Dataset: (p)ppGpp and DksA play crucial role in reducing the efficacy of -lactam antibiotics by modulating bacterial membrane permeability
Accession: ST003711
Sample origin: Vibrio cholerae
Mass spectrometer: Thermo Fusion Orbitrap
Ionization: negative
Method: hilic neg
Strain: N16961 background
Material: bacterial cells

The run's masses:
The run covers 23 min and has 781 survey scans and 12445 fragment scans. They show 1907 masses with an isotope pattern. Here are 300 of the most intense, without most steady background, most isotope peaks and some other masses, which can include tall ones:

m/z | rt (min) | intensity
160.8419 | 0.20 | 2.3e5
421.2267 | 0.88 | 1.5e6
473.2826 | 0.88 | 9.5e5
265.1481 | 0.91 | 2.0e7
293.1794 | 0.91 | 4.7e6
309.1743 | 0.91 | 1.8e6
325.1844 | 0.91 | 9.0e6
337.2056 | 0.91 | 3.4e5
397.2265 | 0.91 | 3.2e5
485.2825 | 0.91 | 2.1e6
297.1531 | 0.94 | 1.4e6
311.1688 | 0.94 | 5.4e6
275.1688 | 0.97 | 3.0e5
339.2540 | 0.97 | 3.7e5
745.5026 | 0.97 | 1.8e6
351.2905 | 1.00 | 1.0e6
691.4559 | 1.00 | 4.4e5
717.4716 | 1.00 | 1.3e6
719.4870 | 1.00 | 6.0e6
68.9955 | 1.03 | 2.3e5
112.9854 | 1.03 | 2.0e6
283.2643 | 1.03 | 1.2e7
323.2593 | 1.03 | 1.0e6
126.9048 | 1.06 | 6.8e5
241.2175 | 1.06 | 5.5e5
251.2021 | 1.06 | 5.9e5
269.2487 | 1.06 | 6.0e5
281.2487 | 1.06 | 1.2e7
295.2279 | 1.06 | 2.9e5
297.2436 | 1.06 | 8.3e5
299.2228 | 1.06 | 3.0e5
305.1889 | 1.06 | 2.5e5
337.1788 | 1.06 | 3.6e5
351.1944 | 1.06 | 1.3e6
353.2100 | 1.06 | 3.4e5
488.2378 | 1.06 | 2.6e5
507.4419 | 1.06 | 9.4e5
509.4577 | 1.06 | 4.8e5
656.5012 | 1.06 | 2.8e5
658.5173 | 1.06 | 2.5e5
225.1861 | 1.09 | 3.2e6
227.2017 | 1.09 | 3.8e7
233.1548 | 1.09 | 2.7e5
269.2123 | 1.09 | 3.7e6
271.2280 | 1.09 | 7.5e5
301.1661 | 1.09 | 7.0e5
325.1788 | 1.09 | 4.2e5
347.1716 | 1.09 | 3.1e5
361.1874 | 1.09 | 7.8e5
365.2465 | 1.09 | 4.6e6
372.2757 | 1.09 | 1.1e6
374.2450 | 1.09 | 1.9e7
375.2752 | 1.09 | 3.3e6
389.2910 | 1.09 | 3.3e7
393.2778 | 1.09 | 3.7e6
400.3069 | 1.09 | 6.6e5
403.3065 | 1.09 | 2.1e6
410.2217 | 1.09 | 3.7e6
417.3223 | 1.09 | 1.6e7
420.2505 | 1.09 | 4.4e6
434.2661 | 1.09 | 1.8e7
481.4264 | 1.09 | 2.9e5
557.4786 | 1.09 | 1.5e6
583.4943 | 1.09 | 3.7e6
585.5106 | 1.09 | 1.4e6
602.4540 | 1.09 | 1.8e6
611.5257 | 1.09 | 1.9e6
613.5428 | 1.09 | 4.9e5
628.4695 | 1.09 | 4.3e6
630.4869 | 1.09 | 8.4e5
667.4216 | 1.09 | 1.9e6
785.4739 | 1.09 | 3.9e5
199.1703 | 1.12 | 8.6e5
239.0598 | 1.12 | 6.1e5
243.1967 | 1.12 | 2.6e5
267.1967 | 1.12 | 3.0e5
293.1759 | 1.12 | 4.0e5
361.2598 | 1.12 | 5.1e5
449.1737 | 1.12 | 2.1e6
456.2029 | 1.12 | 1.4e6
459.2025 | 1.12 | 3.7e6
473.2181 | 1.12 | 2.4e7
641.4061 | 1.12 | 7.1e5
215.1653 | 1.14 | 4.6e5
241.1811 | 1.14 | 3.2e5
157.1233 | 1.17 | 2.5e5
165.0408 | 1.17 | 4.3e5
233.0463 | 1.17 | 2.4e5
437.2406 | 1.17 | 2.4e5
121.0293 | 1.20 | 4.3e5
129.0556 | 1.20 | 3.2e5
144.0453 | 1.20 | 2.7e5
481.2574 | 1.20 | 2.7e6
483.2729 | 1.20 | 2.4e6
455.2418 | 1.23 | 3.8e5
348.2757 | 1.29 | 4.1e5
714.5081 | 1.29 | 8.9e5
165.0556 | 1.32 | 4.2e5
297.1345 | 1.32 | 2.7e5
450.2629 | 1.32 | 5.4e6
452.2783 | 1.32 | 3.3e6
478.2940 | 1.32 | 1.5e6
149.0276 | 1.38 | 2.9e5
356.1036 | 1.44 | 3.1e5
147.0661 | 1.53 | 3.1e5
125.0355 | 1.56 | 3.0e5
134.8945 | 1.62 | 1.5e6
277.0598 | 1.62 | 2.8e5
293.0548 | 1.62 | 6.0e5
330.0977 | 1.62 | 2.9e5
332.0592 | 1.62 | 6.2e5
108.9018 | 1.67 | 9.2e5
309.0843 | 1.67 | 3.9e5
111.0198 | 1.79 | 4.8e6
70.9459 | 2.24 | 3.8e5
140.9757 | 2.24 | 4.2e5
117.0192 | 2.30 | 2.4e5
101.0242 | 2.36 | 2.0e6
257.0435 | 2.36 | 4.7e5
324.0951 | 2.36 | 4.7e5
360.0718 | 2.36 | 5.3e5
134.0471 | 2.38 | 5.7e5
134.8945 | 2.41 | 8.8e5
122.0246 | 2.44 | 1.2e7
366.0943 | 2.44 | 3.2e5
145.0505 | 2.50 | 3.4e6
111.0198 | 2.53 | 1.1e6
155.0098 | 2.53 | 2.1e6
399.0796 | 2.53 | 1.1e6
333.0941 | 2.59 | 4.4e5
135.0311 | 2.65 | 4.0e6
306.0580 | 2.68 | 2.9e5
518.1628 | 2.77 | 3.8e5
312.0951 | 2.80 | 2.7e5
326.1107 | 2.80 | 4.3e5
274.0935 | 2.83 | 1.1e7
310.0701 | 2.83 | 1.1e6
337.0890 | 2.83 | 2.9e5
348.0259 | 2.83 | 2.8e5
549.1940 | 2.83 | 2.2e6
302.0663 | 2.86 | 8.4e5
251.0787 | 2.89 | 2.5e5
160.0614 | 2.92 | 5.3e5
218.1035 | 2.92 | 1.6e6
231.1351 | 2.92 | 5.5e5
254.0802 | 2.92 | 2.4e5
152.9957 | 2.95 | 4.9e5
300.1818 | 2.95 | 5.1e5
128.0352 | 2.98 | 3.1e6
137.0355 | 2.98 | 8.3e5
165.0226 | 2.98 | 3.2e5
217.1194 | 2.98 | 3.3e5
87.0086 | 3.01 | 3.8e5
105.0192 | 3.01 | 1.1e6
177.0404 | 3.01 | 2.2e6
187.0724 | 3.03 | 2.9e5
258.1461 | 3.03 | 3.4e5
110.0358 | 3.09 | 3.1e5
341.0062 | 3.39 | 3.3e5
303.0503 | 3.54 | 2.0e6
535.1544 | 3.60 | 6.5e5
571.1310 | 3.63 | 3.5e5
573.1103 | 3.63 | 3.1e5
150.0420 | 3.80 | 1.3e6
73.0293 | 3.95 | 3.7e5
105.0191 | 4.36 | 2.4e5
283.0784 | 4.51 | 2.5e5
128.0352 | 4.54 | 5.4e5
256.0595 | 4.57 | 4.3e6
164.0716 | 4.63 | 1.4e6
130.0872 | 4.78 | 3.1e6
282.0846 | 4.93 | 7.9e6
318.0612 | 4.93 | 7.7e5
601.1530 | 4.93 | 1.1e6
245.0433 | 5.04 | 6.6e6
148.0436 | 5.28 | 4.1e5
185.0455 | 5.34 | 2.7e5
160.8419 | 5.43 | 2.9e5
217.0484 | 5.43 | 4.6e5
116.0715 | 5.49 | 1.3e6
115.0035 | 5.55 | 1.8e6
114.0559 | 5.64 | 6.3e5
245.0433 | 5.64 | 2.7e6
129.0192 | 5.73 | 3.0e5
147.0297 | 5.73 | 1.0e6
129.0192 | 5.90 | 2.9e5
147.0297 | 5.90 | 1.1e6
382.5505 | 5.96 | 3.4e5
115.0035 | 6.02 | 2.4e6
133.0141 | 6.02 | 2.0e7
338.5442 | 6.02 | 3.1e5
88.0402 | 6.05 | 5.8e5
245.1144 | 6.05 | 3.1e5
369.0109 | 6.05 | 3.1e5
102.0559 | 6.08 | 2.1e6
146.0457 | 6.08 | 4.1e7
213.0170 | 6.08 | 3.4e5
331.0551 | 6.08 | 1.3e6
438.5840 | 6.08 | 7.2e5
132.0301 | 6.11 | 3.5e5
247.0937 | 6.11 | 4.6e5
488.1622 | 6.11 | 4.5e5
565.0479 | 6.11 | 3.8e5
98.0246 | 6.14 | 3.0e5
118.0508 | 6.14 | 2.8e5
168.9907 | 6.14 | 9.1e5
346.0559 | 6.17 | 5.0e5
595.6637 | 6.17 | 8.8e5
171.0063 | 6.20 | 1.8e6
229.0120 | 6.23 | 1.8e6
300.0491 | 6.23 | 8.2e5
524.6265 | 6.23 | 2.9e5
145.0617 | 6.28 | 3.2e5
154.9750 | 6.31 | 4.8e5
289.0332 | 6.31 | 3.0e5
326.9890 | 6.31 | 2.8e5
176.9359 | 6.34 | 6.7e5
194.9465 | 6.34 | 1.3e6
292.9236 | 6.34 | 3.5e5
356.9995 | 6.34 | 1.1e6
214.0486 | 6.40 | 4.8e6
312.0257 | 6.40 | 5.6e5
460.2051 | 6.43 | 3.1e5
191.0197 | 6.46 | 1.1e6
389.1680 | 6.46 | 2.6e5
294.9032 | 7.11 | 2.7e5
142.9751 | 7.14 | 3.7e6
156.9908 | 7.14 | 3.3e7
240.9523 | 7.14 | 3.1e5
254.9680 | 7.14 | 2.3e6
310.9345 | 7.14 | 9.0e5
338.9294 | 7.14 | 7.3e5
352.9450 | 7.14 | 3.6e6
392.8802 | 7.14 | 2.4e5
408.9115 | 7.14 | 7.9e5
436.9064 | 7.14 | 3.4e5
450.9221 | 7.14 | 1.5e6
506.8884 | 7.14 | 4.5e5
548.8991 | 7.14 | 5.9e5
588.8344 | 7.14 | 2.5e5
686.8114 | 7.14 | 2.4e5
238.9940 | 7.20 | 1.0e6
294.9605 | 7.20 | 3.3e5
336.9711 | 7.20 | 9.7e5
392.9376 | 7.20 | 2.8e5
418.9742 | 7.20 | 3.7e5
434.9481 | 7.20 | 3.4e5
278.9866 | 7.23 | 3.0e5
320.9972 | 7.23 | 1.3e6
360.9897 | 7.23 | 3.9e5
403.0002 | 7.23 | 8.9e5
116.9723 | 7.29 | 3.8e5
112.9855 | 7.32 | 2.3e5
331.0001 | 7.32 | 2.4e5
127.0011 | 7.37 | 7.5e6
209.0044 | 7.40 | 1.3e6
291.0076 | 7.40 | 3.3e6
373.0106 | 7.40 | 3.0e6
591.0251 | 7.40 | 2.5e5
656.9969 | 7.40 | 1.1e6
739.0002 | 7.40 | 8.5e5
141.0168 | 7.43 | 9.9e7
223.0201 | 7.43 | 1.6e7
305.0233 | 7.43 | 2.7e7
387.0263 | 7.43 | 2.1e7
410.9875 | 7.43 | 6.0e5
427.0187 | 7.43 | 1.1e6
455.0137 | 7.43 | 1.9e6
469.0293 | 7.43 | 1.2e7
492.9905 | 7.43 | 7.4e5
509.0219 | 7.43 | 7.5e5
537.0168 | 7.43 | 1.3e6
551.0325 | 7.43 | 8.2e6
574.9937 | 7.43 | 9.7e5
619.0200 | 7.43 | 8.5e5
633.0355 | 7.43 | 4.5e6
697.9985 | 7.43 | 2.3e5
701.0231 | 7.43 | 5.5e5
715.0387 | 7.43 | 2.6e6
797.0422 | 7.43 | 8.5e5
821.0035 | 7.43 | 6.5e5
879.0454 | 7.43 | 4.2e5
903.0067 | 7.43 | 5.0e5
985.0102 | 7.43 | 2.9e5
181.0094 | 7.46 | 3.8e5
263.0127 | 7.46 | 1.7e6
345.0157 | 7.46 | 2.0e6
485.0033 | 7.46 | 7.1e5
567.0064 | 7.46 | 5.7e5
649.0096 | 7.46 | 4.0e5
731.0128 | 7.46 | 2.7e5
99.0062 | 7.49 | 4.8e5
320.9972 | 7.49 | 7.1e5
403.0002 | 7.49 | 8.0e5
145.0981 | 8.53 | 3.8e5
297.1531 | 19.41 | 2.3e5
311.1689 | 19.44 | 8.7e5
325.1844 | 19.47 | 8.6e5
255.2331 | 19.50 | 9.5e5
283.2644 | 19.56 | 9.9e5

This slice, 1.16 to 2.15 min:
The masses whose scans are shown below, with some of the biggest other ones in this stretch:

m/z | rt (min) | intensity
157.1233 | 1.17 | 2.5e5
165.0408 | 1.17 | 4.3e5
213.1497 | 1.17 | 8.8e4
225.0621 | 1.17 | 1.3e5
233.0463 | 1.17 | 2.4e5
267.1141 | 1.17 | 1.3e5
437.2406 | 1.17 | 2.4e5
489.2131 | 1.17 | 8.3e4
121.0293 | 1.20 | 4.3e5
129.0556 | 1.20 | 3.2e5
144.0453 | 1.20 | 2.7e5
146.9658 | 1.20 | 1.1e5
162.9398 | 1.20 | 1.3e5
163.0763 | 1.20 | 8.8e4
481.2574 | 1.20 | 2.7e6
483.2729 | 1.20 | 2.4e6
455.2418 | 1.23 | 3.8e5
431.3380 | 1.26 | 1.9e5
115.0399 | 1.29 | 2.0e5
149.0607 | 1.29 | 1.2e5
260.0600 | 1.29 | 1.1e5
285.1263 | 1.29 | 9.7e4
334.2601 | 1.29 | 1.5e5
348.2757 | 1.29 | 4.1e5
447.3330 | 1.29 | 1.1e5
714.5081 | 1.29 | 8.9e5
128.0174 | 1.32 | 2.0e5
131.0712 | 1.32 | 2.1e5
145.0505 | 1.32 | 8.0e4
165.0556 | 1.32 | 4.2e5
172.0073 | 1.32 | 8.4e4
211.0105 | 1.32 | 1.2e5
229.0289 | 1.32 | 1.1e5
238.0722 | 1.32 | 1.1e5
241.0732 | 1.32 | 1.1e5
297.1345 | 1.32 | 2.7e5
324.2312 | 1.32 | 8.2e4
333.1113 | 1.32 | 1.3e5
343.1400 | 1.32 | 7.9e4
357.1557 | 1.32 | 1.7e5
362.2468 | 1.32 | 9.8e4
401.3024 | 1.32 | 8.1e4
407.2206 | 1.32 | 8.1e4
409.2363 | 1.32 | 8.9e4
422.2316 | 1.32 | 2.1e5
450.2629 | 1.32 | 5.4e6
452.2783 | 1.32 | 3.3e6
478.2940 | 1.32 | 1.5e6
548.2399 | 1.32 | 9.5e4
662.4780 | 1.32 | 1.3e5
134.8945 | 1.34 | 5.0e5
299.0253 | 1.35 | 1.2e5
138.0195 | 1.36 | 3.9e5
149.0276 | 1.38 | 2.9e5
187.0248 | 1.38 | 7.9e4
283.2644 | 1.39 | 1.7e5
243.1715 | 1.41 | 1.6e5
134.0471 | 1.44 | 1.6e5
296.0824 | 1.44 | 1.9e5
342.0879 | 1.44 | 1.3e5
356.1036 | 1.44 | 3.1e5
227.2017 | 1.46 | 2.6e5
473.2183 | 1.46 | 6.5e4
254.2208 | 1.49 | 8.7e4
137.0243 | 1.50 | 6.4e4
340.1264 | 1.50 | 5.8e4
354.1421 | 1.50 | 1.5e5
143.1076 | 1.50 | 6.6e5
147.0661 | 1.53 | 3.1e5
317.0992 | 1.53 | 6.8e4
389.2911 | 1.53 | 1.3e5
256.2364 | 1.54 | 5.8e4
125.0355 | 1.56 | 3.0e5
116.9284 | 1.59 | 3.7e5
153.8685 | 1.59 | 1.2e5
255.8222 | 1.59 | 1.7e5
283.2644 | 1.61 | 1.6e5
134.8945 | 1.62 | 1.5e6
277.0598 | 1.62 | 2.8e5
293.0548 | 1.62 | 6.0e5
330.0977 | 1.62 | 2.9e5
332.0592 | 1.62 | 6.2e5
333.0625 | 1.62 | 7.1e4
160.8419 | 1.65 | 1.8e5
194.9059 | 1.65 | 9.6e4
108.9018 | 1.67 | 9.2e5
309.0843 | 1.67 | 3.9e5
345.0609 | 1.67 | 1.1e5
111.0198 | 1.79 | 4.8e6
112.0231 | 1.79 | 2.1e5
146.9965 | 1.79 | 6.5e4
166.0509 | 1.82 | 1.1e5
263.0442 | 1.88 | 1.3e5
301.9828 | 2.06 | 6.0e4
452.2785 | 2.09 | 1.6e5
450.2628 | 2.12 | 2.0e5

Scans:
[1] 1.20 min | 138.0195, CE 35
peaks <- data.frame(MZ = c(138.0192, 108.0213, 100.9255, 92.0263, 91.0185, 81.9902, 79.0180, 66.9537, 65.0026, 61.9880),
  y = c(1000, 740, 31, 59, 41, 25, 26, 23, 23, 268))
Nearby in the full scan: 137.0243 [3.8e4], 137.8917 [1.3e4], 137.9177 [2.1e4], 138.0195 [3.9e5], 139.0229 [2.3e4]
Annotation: Composition C6H4NO3-; not identified further.

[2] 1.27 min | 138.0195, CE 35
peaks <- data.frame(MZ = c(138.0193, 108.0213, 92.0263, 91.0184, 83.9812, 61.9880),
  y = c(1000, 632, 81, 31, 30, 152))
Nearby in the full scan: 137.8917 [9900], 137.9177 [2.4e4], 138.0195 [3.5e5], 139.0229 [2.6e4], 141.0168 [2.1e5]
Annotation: Composition C6H4NO3-; not identified further.

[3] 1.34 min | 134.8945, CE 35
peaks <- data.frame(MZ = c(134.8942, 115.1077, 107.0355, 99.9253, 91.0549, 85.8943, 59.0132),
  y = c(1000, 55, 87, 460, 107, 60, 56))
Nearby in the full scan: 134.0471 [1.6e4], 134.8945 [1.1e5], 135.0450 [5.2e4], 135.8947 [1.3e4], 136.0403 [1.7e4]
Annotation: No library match. No confident formula.

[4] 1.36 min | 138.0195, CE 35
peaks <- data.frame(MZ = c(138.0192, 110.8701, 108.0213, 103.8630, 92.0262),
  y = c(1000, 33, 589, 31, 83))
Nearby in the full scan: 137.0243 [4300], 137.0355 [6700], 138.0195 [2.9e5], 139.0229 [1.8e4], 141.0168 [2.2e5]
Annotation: Composition C6H4NO3-; not identified further.

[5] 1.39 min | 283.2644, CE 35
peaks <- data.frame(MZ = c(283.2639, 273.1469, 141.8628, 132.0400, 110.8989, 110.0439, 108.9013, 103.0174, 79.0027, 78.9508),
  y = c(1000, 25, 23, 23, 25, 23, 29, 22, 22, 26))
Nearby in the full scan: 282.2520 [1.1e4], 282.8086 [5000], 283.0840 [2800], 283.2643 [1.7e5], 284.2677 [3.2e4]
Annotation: Tentative composition C18H35O2-.

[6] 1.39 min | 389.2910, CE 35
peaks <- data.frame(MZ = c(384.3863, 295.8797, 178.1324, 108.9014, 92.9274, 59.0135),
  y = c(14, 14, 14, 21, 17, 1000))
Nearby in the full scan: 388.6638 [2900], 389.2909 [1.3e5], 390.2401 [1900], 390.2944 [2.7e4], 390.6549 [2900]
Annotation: Tentative composition C21H41O6-.
Assigned peaks:
  m/z 59.0135 C2H3O2-

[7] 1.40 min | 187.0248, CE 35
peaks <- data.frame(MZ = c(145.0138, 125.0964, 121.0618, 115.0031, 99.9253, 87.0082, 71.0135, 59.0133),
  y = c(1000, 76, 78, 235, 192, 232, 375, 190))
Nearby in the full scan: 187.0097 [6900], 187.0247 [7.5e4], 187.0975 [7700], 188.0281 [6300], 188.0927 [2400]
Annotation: Composition C7H7O6-; not identified further.
Assigned peaks:
  m/z 145.0138 C5H5O5- (loss of C2H2O)
  m/z 115.0031 C4H3O4- (loss of C3H4O2)
  m/z 87.0082 C3H3O3-
  m/z 71.0135 C3H3O2-
  m/z 59.0133 C2H3O2-

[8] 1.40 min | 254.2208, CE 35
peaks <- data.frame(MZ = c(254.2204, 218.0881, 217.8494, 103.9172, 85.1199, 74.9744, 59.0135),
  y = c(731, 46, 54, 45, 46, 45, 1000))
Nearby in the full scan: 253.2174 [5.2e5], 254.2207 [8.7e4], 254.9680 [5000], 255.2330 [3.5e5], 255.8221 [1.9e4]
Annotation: Tentative composition C16H29O2-. The selected precursor is its M+1 isotope peak.

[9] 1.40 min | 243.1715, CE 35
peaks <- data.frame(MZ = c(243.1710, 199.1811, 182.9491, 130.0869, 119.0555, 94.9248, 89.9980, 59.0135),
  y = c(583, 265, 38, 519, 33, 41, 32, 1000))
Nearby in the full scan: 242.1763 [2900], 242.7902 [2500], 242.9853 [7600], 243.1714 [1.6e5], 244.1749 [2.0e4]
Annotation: Ion C12H23N2O3-, likely [M-H]- of C12H24N2O3; structure open.
Assigned peaks:
  m/z 243.1710 precursor
  m/z 199.1811 C11H23N2O- (loss of CO2)
  m/z 130.0869 C6H12NO2-
  m/z 59.0135 C2H3O2-

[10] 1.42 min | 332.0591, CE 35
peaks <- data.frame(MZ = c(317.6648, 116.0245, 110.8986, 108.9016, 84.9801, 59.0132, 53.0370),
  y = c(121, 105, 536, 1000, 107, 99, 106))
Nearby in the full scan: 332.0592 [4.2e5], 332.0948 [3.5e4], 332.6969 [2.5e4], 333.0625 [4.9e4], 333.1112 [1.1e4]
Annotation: Reads as inorganic or metal-containing ion. A better scan would help confirm this.

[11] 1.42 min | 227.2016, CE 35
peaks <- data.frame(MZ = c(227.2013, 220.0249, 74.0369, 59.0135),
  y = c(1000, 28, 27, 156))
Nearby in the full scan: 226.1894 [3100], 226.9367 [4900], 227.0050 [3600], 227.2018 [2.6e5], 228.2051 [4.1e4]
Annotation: Ion C14H27O2-, likely [M-H]- of C14H28O2; structure open.
Assigned peaks:
  m/z 227.2013 precursor
  m/z 59.0135 C2H3O2-
Chance of each structure for C14H28O2 [M-H]-:
  Dodecyl acetate, CCCCCCCCCCCCOC(C)=O (0.25)
  dodecan-6-yl acetate, CCCCCCC(CCCCC)OC(C)=O (0.03)
  something else (0.72)

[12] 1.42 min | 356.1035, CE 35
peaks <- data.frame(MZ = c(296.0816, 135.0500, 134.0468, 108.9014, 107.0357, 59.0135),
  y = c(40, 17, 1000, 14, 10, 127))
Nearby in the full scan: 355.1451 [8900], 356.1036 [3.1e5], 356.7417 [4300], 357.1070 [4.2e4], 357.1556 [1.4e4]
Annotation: [M+CH3COO]- of C11H15N5O3S, probably 5'-methylthioadenosine, CSCC1OC(n2cnc3c(N)ncnc32)C(O)C1O.
Assigned peaks:
  m/z 296.0816 C11H14N5O3S- (loss of C2H4O2)
  m/z 134.0468 C5H4N5- deprotonated adenine
  m/z 59.0135 C2H3O2-
Chance of each structure for C11H15N5O3S [M+CH3COO]-:
  5'-methylthioadenosine, CSCC1OC(n2cnc3c(N)ncnc32)C(O)C1O (0.81)
  something else (0.19)

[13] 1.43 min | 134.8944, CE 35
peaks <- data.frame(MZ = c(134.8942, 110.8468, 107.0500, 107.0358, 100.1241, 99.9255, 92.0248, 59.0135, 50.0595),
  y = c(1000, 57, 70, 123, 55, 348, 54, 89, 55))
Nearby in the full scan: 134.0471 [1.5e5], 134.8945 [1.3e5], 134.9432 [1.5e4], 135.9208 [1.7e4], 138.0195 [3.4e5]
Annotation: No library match. No confident formula.

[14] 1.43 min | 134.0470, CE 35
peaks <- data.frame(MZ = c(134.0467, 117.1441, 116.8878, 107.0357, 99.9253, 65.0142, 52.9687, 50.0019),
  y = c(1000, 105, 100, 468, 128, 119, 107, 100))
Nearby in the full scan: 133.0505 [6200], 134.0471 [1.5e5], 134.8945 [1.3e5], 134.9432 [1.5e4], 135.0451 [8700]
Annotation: Appears at about the same time as scan 12, whose fragments include this mass, so it may be a piece formed before the scan. Without that clue: Composition C5H4N5-; not identified further. May be an in-source fragment.
Assigned peaks:
  m/z 134.0467 precursor
  m/z 107.0357 C4H3N4- (loss of HCN)
  m/z 65.0142 C3HN2- (loss of C2H3N3)

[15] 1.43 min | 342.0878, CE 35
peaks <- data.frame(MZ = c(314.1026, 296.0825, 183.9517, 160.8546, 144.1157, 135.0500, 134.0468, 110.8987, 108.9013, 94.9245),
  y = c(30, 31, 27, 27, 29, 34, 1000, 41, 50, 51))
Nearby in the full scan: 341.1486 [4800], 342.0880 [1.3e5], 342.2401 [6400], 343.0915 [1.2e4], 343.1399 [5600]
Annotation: Comes out with scan 12, and the two masses fit one molecule, C11H15N5O3S, as [M+CH3COO]- there and [M+HCOO]- here. That would make the ion C12H16N5O5S-.
Assigned peaks:
  m/z 134.0468 C5H4N5-

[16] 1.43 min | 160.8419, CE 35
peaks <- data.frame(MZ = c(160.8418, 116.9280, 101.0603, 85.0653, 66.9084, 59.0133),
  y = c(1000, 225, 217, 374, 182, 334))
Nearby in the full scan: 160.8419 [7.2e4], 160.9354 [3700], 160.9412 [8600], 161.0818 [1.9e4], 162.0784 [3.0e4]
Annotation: Reads as inorganic or metal-containing ion. A better scan would help confirm this.

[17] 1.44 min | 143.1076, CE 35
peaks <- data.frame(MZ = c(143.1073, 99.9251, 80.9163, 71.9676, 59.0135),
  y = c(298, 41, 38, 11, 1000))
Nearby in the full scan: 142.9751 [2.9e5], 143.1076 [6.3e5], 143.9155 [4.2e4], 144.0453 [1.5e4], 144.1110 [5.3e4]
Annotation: Ion C8H15O2-, likely [M-H]- of C8H16O2; structure open.
Assigned peaks:
  m/z 143.1073 precursor
  m/z 59.0135 C2H3O2- (loss of C6H12)
Chance of each structure for C8H16O2 [M-H]-:
  Hexyl acetate, CCCCCCOC(C)=O (0.09)
  octanoate, CCCCCCCC(=O)O (0.09)
  something else (0.82)

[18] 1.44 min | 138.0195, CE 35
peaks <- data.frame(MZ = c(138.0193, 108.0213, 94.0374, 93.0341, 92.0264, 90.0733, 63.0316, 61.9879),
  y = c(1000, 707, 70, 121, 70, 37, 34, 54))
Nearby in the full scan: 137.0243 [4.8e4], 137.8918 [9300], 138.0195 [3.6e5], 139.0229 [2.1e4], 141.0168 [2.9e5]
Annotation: Composition C6H4NO3-; not identified further.

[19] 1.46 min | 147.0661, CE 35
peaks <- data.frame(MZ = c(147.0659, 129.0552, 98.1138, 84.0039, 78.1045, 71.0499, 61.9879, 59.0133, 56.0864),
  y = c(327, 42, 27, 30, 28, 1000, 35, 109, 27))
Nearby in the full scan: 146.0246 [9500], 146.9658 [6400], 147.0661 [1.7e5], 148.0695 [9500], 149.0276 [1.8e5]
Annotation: Composition C6H11O4-; not identified further.
Assigned peaks:
  m/z 147.0659 precursor
  m/z 129.0552 C6H9O3- (loss of H2O)
  m/z 71.0499 C4H7O- (loss of C2H4O3)
  m/z 59.0133 C2H3O2- (loss of C4H8O2)

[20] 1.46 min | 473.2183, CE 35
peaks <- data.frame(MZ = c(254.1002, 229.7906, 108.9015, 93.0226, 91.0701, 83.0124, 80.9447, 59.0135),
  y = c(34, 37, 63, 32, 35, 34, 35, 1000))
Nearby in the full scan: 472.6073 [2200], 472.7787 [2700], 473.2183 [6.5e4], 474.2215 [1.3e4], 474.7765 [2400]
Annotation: Tentative composition C26H33O8-. A better scan would help confirm this.
Assigned peaks:
  m/z 59.0135 C2H3O2-

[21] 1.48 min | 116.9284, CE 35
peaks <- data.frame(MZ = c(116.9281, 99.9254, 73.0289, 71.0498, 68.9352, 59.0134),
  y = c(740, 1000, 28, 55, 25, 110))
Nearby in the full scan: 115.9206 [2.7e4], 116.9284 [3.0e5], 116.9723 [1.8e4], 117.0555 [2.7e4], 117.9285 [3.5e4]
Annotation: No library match. No confident formula.

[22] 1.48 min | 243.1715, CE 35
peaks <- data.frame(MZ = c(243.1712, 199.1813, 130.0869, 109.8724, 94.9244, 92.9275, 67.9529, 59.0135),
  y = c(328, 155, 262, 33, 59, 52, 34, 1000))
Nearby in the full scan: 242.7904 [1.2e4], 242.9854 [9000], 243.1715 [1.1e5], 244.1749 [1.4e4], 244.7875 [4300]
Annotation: Ion C12H23N2O3-, likely [M-H]- of C12H24N2O3; structure open.
Assigned peaks:
  m/z 243.1712 precursor
  m/z 199.1813 C11H23N2O- (loss of CO2)
  m/z 130.0869 C6H12NO2-
  m/z 59.0135 C2H3O2-

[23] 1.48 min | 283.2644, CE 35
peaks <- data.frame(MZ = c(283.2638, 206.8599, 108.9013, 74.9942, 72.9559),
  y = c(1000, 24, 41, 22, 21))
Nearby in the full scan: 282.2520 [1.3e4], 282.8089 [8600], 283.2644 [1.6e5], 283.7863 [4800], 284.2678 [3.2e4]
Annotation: Tentative composition C18H35O2-.

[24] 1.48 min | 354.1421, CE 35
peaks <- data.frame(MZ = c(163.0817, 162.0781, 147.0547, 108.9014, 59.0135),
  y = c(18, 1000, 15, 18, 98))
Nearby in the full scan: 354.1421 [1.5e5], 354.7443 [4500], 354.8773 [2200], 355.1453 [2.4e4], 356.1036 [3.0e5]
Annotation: Ion C14H20N5O6-, likely [M+CH3COO]- of C12H17N5O4; structure open.
Assigned peaks:
  m/z 162.0781 C7H8N5-
  m/z 59.0135 C2H3O2-
Chance of each structure for C12H17N5O4 [M+CH3COO]-:
  N6,N6-Dimethyladenosine, CN(C)c1ncnc2c1ncn2C1OC(CO)C(O)C1O (0.18)
  n6-ethyladenosine, CCNc1ncnc2c1ncn2C1OC(CO)C(O)C1O (0.04)
  something else (0.78)

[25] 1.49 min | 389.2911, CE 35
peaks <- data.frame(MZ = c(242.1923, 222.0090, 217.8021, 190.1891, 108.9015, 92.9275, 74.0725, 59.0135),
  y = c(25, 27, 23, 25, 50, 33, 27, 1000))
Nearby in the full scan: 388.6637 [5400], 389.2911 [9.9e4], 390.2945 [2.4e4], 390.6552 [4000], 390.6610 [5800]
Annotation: Tentative composition C21H41O6-.
Assigned peaks:
  m/z 59.0135 C2H3O2-

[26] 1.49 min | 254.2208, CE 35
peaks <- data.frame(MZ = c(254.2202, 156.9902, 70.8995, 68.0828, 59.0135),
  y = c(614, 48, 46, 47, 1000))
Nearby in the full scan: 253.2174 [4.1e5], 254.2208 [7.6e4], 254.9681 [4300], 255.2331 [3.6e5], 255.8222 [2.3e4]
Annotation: Tentative composition C16H29O2-. The selected precursor is its M+1 isotope peak.

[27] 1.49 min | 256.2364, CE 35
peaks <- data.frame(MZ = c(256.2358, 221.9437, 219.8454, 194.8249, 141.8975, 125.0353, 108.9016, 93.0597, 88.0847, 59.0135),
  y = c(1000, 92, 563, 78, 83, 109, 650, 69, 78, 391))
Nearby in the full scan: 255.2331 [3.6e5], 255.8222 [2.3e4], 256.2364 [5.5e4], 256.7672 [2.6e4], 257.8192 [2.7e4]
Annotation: Composition C16H31O2-; not identified further. The selected precursor is its M+1 isotope peak. The spectrum may be mixed.

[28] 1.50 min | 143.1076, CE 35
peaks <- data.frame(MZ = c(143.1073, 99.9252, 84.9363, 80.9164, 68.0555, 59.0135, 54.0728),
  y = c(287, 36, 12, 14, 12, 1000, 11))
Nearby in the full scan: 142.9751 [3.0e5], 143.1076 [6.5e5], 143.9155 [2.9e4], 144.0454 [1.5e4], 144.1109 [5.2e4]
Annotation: Ion C8H15O2-, likely [M-H]- of C8H16O2; structure open.
Assigned peaks:
  m/z 143.1073 precursor
  m/z 59.0135 C2H3O2- (loss of C6H12)
Chance of each structure for C8H16O2 [M-H]-:
  Hexyl acetate, CCCCCCOC(C)=O (0.09)
  octanoate, CCCCCCCC(=O)O (0.09)
  something else (0.82)

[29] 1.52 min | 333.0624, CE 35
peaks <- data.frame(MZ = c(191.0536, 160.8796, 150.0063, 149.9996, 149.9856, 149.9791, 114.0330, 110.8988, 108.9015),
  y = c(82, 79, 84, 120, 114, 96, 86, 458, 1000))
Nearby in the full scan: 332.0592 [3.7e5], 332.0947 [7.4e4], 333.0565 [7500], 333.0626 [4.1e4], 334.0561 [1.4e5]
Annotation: Reads as inorganic or metal-containing ion. The spectrum may be mixed.

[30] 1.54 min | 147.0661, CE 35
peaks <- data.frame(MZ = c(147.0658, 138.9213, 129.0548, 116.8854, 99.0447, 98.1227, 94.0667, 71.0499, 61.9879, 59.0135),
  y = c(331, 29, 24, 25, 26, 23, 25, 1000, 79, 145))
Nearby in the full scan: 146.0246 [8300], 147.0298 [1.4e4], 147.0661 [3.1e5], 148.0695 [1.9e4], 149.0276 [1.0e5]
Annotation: Composition C6H11O4-; not identified further.
Assigned peaks:
  m/z 147.0658 precursor
  m/z 71.0499 C4H7O- (loss of C2H4O3)
  m/z 59.0135 C2H3O2- (loss of C4H8O2)

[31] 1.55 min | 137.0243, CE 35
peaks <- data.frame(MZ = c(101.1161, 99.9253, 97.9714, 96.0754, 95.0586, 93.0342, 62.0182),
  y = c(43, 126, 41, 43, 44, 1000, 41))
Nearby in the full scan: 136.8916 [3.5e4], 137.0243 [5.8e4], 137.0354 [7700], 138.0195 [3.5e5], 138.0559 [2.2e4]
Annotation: Ion C7H5O3-, likely [M-H]- of C7H6O3; structure open.
Assigned peaks:
  m/z 93.0342 C6H5O- (loss of CO2)
Chance of each structure for C7H6O3 [M-H]-:
  Salicylic acid, O=C(O)c1ccccc1O (0.45)
  4-Hydroxybenzoic acid, O=C(O)c1ccc(O)cc1 (0.04)
  3-hydroxybenzoic acid, O=C(O)c1cccc(O)c1 (0.04)
  something else (0.47)

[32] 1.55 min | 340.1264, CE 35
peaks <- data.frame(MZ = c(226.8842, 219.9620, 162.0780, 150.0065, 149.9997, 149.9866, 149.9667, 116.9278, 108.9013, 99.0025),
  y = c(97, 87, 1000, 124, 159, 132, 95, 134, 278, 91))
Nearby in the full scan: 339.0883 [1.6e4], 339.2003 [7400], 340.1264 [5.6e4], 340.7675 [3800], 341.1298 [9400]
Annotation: Appears at about the same time as scan 24, and together they fit one molecule, C12H17N5O4, as [M+CH3COO]- there and [M+HCOO]- here. The ion is then C13H18N5O6-.
Assigned peaks:
  m/z 162.0780 C7H8N5-

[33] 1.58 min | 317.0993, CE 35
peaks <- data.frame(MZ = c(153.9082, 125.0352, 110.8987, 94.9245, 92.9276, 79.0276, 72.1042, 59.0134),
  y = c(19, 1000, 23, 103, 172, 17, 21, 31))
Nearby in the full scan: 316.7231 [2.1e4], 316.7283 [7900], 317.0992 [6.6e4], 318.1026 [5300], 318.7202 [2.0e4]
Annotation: Tentative composition C12H17N2O8-.
Assigned peaks:
  m/z 125.0352 C5H5N2O2-

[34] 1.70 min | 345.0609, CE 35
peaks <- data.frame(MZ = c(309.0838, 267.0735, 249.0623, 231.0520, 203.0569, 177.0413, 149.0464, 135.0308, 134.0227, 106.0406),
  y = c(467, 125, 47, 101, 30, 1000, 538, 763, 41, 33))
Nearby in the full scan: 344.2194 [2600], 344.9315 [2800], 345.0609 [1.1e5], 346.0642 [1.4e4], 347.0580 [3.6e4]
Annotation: Ion C12H14ClN4O6-, likely [M+Cl]- of C12H14N4O6; structure open.
Assigned peaks:
  m/z 309.0838 C12H13N4O6- (loss of HCl)
  m/z 249.0623 C10H9N4O4- (loss of C2H5ClO2)
  m/z 231.0520 C10H7N4O3-
  m/z 177.0413 C7H5N4O2-
  m/z 149.0464 C6H5N4O-
  m/z 135.0308 C5H3N4O-
Chance of each structure for C12H14N4O6 [M+Cl]-:
  CC(=O)OCC1OC(n2cnc3c(=O)[nH]cnc32)C(O)C1O (0.10)
  something else (0.90)

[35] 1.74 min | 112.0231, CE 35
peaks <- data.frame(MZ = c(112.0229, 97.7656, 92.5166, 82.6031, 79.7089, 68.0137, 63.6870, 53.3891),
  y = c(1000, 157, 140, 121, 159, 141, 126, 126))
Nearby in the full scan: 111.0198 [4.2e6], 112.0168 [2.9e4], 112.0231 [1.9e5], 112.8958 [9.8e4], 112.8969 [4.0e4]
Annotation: Tentative composition C4H3N2O2-. The selected precursor is its M+1 isotope peak.

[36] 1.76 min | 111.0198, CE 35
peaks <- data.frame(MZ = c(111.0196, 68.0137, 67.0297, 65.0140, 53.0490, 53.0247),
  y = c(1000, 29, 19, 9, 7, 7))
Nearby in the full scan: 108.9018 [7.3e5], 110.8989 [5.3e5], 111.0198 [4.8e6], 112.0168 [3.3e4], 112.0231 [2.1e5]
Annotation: Composition C4H3N2O2-; not identified further.
Assigned peaks:
  m/z 111.0196 precursor
  m/z 68.0137 C3H2NO- (loss of HNCO)
  m/z 67.0297 C3H3N2- (loss of CO2)
  m/z 65.0140 C3HN2- (loss of CH2O2)

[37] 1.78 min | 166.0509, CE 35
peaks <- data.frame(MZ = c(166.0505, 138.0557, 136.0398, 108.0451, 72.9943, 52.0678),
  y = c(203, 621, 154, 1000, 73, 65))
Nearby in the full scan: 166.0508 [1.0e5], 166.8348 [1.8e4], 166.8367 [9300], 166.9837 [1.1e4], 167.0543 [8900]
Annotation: Composition C8H8NO3-; not identified further. Class: Pyridines and derivatives.
Assigned peaks:
  m/z 166.0505 precursor
  m/z 138.0557 C7H8NO2- (loss of CO)
  m/z 136.0398 C7H6NO2- (loss of CH2O)
  m/z 108.0451 C6H6NO- (loss of C2H2O2)

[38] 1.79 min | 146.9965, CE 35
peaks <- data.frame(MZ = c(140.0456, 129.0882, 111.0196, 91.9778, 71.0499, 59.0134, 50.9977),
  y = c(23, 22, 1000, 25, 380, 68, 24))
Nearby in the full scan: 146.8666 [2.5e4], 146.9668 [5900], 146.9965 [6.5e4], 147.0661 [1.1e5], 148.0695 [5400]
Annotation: Ion C4H4ClN2O2-, likely [M-H]- of C4H5ClN2O2; structure open. A better scan would help confirm this. The spectrum may be mixed.
Assigned peaks:
  m/z 111.0196 C4H3N2O2- (loss of HCl)
  m/z 59.0134 C2H3O2- (loss of C2HClN2)

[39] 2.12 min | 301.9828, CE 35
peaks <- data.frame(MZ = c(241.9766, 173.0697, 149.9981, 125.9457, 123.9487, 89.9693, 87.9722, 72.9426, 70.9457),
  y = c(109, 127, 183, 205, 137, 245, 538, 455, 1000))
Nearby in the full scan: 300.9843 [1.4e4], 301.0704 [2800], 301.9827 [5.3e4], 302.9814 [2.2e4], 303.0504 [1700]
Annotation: Reads as inorganic or metal-containing ion.

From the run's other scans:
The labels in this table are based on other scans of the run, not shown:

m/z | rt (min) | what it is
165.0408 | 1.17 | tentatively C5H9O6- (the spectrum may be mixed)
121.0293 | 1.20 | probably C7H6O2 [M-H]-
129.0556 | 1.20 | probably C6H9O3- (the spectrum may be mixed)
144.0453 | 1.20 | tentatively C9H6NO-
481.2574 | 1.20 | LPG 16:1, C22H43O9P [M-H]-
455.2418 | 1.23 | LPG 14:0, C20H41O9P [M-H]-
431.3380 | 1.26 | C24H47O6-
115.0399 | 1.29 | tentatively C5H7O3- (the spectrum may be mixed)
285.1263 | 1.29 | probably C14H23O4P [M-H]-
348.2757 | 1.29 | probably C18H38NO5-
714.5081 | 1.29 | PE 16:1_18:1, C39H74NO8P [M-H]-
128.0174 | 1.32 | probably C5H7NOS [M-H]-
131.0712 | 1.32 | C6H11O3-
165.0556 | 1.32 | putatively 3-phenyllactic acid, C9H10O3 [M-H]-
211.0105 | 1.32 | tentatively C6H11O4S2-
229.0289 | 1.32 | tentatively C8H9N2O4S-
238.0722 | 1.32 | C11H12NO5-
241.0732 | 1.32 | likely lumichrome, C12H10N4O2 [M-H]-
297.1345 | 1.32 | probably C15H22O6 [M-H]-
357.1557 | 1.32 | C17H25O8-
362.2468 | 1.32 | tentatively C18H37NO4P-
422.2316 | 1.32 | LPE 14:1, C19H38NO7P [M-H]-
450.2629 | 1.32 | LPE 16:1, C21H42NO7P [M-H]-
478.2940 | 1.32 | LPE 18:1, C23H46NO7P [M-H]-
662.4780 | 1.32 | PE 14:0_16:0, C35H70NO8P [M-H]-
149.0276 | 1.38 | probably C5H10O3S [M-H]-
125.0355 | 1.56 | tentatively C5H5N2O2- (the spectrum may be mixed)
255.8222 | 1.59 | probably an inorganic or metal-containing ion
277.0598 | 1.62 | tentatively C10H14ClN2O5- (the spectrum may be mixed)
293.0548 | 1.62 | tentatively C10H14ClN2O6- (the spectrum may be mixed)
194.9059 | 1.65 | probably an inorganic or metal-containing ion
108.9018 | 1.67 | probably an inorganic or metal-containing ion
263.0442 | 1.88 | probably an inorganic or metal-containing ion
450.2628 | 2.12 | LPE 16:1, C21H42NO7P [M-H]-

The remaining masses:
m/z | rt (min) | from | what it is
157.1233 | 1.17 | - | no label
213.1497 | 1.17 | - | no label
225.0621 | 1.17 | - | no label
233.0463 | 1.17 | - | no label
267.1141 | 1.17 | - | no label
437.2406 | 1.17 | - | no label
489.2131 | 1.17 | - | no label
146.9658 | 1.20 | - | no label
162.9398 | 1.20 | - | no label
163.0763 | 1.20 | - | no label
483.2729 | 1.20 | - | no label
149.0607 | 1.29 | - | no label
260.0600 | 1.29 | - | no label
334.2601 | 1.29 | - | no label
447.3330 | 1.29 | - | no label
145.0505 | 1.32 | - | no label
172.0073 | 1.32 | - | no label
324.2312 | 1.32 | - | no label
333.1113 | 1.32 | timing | probably [M+Cl]- of the molecule that gives 297.1345 (C15H22O6)
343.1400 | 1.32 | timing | probably [M+HCOO]- of the molecule that gives 297.1345 (C15H22O6)
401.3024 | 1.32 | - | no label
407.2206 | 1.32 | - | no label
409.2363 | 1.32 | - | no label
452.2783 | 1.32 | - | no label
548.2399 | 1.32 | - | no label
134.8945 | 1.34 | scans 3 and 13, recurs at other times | no label (perhaps background, or a peak's tail)
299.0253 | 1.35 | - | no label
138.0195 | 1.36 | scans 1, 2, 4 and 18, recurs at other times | probably C6H4NO3- (perhaps background, or a peak's tail)
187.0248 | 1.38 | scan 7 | C7H7O6-
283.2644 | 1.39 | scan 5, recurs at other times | tentatively C18H35O2- (perhaps background, or a peak's tail)
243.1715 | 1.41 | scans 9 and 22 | probably C12H24N2O3 [M-H]-
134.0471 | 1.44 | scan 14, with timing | C5H4N5-, probably an in-source fragment of the molecule that gives 356.1036 (likely 5'-methylthioadenosine)
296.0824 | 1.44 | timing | probably [M-H]- of the molecule that gives 356.1036 (likely 5'-methylthioadenosine)
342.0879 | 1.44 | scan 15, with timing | probably [M+HCOO]- of the molecule that gives 356.1036 (likely 5'-methylthioadenosine)
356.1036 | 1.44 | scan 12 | likely 5'-methylthioadenosine, C11H15N5O3S [M+CH3COO]-
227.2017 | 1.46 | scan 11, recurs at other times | probably C14H28O2 [M-H]- (perhaps background, or a peak's tail)
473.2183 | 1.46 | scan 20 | tentatively C26H33O8-
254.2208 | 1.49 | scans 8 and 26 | perhaps an isotope peak of C16H29O2-
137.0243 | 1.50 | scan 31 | probably C7H6O3 [M-H]-
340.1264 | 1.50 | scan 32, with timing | probably [M+HCOO]- of the molecule that gives 354.1421 (C12H17N5O4)
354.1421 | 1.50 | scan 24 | probably C12H17N5O4 [M+CH3COO]-
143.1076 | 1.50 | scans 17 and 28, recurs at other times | probably C8H16O2 [M-H]- (perhaps background, or a peak's tail)
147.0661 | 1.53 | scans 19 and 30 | C6H11O4-
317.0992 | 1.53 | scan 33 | tentatively C12H17N2O8-
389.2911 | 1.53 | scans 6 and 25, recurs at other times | tentatively C21H41O6- (perhaps background, or a peak's tail)
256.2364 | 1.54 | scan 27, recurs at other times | perhaps an isotope peak of C16H31O2- (perhaps background, or a peak's tail)
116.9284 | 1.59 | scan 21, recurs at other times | no label (perhaps background, or a peak's tail)
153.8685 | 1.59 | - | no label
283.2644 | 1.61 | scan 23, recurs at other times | tentatively C18H35O2- (perhaps background, or a peak's tail)
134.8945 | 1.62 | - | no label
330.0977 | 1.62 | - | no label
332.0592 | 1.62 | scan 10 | probably an inorganic or metal-containing ion
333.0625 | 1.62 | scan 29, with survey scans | probably an isotope peak of 332.0592
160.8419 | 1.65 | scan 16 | probably an inorganic or metal-containing ion
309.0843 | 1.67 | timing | probably [M-H]- of the molecule that gives 345.0609 (C12H14N4O6)
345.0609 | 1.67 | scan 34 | probably C12H14N4O6 [M+Cl]-
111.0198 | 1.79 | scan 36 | C4H3N2O2-
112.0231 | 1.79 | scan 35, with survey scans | probably an isotope peak of 111.0198
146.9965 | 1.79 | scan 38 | probably C4H5ClN2O2 [M-H]- (the spectrum may be mixed)
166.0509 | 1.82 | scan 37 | C8H8NO3-
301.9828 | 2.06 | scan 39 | probably an inorganic or metal-containing ion
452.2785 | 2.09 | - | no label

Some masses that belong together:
- At 1.32 min, 3 masses probably come from one molecule, C15H22O6: 297.1345 [M-H]-, 343.1400 [M+HCOO]- and 333.1113 [M+Cl]-.
- At 1.44 min, 4 masses probably come from one molecule, likely 5'-methylthioadenosine (C11H15N5O3S): 356.1036 [M+CH3COO]-, 296.0824 [M-H]-, 342.0879 [M+HCOO]- and 134.0471 fragment.
- At 1.50 min, 2 masses probably come from one molecule, C12H17N5O4: 354.1421 [M+CH3COO]- and 340.1264 [M+HCOO]-.
- At 1.67 min, 2 masses probably come from one molecule, C12H14N4O6: 345.0609 [M+Cl]- and 309.0843 [M-H]-.